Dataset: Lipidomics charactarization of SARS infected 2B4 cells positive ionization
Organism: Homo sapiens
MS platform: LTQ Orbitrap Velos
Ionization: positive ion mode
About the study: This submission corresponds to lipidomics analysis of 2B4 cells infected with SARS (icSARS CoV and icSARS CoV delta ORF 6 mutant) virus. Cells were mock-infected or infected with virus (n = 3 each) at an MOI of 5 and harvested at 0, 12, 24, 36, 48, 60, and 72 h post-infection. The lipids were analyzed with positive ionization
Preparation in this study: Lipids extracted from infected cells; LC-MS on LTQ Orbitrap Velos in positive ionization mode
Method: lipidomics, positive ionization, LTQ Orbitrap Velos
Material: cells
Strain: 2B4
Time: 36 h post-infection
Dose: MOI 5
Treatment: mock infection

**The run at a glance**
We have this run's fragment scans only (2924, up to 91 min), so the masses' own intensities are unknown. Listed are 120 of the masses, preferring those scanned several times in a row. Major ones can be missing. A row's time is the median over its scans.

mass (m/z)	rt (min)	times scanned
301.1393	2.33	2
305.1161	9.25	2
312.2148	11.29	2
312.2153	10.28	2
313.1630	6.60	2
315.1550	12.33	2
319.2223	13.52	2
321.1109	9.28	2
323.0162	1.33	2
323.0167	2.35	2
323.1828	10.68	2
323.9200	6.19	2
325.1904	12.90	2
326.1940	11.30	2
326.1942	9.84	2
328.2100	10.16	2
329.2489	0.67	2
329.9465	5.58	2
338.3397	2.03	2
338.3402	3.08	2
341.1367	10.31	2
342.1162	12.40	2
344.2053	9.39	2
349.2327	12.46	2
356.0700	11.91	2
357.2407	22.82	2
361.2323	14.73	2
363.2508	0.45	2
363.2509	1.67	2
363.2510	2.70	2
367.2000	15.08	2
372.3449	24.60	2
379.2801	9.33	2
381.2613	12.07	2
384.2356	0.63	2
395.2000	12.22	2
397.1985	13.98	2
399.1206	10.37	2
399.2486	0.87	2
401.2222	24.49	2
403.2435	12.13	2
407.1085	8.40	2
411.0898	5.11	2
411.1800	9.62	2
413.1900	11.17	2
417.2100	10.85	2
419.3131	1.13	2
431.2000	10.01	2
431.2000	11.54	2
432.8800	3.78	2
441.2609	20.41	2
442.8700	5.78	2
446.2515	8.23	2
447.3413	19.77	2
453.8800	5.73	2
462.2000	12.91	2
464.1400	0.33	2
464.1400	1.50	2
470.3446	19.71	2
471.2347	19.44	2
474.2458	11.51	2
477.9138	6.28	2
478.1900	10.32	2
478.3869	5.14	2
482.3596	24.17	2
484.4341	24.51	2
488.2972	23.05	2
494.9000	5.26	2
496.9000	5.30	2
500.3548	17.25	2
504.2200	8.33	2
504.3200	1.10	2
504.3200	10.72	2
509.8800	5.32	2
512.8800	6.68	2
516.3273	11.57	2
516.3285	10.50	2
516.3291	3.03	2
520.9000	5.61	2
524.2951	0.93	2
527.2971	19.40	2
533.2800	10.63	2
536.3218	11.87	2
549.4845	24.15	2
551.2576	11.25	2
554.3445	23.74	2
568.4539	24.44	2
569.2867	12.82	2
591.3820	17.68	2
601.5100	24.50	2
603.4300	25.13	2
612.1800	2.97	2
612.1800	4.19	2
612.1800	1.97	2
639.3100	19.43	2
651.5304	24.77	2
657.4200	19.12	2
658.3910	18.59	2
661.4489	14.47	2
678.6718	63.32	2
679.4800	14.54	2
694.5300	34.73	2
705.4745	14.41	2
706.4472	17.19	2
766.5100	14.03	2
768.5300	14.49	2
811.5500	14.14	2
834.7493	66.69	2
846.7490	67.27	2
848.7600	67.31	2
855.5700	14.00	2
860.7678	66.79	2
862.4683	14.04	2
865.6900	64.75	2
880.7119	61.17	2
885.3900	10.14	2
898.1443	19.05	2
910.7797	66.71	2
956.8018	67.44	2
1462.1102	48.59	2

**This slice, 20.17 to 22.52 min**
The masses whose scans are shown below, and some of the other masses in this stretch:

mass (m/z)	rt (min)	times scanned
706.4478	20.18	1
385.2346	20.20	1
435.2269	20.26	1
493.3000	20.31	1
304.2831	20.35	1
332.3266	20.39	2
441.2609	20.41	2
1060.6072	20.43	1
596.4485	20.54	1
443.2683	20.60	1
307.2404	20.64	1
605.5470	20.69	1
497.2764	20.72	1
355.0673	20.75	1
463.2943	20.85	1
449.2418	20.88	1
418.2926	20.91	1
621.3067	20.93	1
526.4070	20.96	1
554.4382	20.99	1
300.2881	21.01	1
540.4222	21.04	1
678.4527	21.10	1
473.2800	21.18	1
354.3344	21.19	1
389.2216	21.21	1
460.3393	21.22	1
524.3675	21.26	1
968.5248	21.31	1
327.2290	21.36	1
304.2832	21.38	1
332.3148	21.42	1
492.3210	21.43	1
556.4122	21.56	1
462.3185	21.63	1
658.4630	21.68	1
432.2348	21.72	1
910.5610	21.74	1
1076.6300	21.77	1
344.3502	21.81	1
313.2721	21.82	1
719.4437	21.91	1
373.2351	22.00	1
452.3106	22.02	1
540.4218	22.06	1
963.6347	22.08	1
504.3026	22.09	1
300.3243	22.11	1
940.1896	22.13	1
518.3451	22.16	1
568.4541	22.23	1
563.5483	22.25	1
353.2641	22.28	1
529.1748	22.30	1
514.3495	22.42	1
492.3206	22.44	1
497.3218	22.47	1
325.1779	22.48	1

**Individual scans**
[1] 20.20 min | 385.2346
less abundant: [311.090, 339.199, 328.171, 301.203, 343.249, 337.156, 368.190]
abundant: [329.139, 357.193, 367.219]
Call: Best ion formula, uncertain: C24H33O4+. A better scan would help confirm this. Some main peaks are unassigned, so the spectrum may be mixed.

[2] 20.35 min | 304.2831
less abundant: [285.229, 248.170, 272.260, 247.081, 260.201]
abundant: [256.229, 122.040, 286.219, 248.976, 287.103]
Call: Best ion formula, uncertain: C17H38NO3+.

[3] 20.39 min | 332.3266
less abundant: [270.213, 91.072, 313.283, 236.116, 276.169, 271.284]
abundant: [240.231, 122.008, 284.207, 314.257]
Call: Best ion formula, uncertain: C23H42N+. A better scan would help confirm this.

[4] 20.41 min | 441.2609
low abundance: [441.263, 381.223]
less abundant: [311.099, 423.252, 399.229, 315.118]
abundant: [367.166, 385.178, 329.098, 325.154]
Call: Ion formula C27H37O5+; adduct and structure open. A better scan would help confirm this. Some main peaks are unassigned, so the spectrum may be mixed.

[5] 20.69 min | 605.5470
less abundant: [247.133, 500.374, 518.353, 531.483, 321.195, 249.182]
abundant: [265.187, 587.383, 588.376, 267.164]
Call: Ion formula C39H73O4+; adduct and structure open. A better scan would help confirm this.

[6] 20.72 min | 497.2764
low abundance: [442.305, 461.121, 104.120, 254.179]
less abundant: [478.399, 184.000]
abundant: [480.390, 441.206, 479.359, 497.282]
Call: Ion formula C28H43NaO4P+; adduct and structure open. This ion alone may not settle the call. Some main peaks are unassigned, so the spectrum may be mixed.

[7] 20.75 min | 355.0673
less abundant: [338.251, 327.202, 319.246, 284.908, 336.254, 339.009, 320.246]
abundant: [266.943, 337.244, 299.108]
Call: Likely siloxane background ion. A better scan would help confirm this.

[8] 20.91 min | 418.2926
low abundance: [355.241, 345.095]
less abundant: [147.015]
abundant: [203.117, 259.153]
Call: Best ion formula, uncertain: C25H40NO4+. A better scan would help confirm this.

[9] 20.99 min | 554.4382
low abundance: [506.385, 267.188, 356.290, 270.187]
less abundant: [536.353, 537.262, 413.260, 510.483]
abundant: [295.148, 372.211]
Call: Ion formula C32H60NO6+; adduct and structure open. A better scan would help confirm this.

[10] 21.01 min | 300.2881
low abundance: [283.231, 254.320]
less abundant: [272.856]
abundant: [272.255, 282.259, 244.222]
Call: Ion formula C18H38NO2+; adduct and structure open. A better scan would help confirm this. Some main peaks are unassigned, so the spectrum may be mixed.

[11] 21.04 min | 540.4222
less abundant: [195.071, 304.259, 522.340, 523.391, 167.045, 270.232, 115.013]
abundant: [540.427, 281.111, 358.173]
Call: Best ion formula, uncertain: C31H58NO6+. A better scan would help confirm this. Some main peaks are unassigned, so the spectrum may be mixed.

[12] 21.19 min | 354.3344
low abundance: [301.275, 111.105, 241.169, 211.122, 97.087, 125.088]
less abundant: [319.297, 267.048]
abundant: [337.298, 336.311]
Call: Best ion formula, uncertain: C22H44NO2+.

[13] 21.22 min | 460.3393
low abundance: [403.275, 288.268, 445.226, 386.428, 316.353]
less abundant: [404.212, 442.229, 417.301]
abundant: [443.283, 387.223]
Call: Best ion formula, uncertain: C28H46NO4+. A better scan would help confirm this. Some main peaks are unassigned, so the spectrum may be mixed.

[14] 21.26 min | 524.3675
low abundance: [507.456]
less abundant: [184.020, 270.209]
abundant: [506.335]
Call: Best ion formula, uncertain: C26H55NO7P+. A better scan would help confirm this.

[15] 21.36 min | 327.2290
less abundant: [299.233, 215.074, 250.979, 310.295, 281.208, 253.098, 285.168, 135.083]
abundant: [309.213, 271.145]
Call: Best ion formula, uncertain: C22H31O2+. A better scan would help confirm this. Some main peaks are unassigned, so the spectrum may be mixed.

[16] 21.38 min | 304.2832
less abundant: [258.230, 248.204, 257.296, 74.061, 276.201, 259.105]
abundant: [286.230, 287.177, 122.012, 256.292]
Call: Best ion formula, uncertain: C17H38NO3+. A better scan would help confirm this. Some main peaks are unassigned, so the spectrum may be mixed.

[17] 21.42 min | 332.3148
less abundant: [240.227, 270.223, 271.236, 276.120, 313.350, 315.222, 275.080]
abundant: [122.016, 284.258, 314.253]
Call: Best ion formula, uncertain: C19H42NO3+. A better scan would help confirm this.

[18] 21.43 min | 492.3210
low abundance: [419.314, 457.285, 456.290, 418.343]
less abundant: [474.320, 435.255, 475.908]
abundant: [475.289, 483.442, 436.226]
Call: Best ion formula, uncertain: C28H47NO4P+. This ion alone may not settle the call. Some main peaks are unassigned, so the spectrum may be mixed.

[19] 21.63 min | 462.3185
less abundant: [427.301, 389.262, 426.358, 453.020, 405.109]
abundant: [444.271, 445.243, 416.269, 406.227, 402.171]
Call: Best ion formula, uncertain: C27H44NO5+. A better scan would help confirm this. Some main peaks are unassigned, so the spectrum may be mixed.

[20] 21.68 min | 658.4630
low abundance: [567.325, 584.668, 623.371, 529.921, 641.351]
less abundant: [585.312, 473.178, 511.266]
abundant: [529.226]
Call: Ion formula C39H64NO7+; adduct and structure open. A better scan would help confirm this. Some main peaks are unassigned, so the spectrum may be mixed.

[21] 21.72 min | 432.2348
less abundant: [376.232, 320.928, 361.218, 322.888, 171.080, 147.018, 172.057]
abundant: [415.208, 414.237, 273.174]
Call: Best ion formula, uncertain: C24H34NO6+.

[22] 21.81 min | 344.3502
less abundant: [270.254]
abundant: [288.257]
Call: Best ion formula, uncertain: C21H46NO2+. Some main peaks are unassigned, so the spectrum may be mixed.

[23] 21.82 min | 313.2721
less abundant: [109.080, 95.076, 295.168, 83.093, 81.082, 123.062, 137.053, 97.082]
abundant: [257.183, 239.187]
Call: Best ion formula, uncertain: C19H37O3+. A better scan would help confirm this. Some main peaks are unassigned, so the spectrum may be mixed.

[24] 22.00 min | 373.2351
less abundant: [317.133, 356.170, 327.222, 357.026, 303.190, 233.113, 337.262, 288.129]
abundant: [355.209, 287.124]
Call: Best ion formula, uncertain: C23H33O4+. A better scan would help confirm this. Some main peaks are unassigned, so the spectrum may be mixed.

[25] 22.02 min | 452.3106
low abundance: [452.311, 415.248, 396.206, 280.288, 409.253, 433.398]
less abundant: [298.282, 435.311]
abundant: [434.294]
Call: Best ion formula, uncertain: C22H47NO6P+. A better scan would help confirm this.

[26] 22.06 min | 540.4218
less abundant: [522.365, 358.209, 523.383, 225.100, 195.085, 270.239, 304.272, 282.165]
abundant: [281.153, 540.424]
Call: Best ion formula, uncertain: C31H58NO6+.
Fragment ions: 195.085 C7H15O6+; 281.153 C19H21O2+; 540.424 C31H58NO6+ (precursor)

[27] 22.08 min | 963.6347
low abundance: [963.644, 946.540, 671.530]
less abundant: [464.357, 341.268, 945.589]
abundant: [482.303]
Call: Best ion formula, uncertain: C46H97N2O14P2+. A better scan would help confirm this.

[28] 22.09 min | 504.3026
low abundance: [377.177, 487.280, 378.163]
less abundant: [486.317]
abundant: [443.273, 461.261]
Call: Likely the lipid LPE 18:0 (C23H48NO7P, [M+Na]+). A better scan would help confirm this.
Fragment ions: 461.261 C21H43NaO7P+

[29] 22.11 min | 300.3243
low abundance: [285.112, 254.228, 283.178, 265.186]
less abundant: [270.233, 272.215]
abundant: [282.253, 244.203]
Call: Ion formula C19H42NO+; adduct and structure open. A better scan would help confirm this. Some main peaks are unassigned, so the spectrum may be mixed.

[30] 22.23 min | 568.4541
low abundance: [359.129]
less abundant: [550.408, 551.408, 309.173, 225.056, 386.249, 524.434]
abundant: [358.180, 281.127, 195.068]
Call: Best ion formula, uncertain: C33H62NO6+. A better scan would help confirm this.

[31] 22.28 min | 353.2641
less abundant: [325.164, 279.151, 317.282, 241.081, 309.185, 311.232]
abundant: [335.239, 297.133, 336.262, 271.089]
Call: Best ion formula, uncertain: C19H38NaO4+. This ion alone may not settle the call. Some main peaks are unassigned, so the spectrum may be mixed.

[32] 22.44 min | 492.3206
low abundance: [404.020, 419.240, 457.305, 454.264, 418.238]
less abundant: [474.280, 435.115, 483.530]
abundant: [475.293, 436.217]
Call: Best ion formula, uncertain: C28H47NO4P+. This ion alone may not settle the call.
Fragment ions: 475.293 C28H44O4P+

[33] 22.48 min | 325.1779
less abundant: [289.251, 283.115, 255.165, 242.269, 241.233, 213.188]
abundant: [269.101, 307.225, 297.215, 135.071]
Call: Best ion formula, uncertain: C21H25O3+. A better scan would help confirm this. Some main peaks are unassigned, so the spectrum may be mixed.

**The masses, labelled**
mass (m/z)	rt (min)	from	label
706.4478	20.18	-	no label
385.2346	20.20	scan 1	tentatively C24H33O4+ (the spectrum may be mixed)
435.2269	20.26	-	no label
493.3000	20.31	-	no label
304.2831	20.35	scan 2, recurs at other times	tentatively C17H38NO3+ (perhaps background, or a peak's tail)
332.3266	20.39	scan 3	tentatively C23H42N+
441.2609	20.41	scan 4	probably C27H37O5+ (the spectrum may be mixed)
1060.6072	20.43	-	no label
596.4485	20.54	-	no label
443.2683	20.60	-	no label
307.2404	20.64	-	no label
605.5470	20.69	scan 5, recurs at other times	probably C39H73O4+ (perhaps background, or a peak's tail)
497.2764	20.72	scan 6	probably C28H43NaO4P+ (the spectrum may be mixed)
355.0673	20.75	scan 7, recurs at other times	probably a siloxane background ion (perhaps background, or a peak's tail)
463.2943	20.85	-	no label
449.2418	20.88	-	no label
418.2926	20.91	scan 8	tentatively C25H40NO4+
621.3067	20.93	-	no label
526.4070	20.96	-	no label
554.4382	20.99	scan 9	probably C32H60NO6+
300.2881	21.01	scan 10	probably C18H38NO2+ (the spectrum may be mixed)
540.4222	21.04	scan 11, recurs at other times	tentatively C31H58NO6+ (the spectrum may be mixed) (perhaps background, or a peak's tail)
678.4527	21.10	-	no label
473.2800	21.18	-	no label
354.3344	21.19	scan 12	tentatively C22H44NO2+
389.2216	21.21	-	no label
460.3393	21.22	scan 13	tentatively C28H46NO4+ (the spectrum may be mixed)
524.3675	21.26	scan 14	tentatively C26H55NO7P+
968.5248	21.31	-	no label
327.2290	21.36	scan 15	tentatively C22H31O2+ (the spectrum may be mixed)
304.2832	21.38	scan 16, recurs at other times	tentatively C17H38NO3+ (the spectrum may be mixed) (perhaps background, or a peak's tail)
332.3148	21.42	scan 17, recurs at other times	tentatively C19H42NO3+ (perhaps background, or a peak's tail)
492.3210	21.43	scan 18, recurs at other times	tentatively C28H47NO4P+ (the spectrum may be mixed) (perhaps background, or a peak's tail)
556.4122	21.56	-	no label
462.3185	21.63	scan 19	tentatively C27H44NO5+ (the spectrum may be mixed)
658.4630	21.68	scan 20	probably C39H64NO7+ (the spectrum may be mixed)
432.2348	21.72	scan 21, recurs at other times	tentatively C24H34NO6+ (perhaps background, or a peak's tail)
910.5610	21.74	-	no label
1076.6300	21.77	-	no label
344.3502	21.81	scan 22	tentatively C21H46NO2+ (the spectrum may be mixed)
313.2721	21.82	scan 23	tentatively C19H37O3+ (the spectrum may be mixed)
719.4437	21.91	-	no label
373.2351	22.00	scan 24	tentatively C23H33O4+ (the spectrum may be mixed)
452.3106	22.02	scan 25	tentatively C22H47NO6P+
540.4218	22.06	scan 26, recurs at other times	tentatively C31H58NO6+ (perhaps background, or a peak's tail)
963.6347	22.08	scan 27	tentatively C46H97N2O14P2+
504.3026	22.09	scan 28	likely LPE 18:0, C23H48NO7P [M+Na]+
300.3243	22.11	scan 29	probably C19H42NO+ (the spectrum may be mixed)
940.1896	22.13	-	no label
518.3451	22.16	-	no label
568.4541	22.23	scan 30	tentatively C33H62NO6+
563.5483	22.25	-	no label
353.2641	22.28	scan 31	tentatively C19H38NaO4+ (the spectrum may be mixed)
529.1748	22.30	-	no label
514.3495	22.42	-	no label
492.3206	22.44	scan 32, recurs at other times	tentatively C28H47NO4P+ (perhaps background, or a peak's tail)
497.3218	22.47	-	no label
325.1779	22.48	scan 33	tentatively C21H25O3+ (the spectrum may be mixed)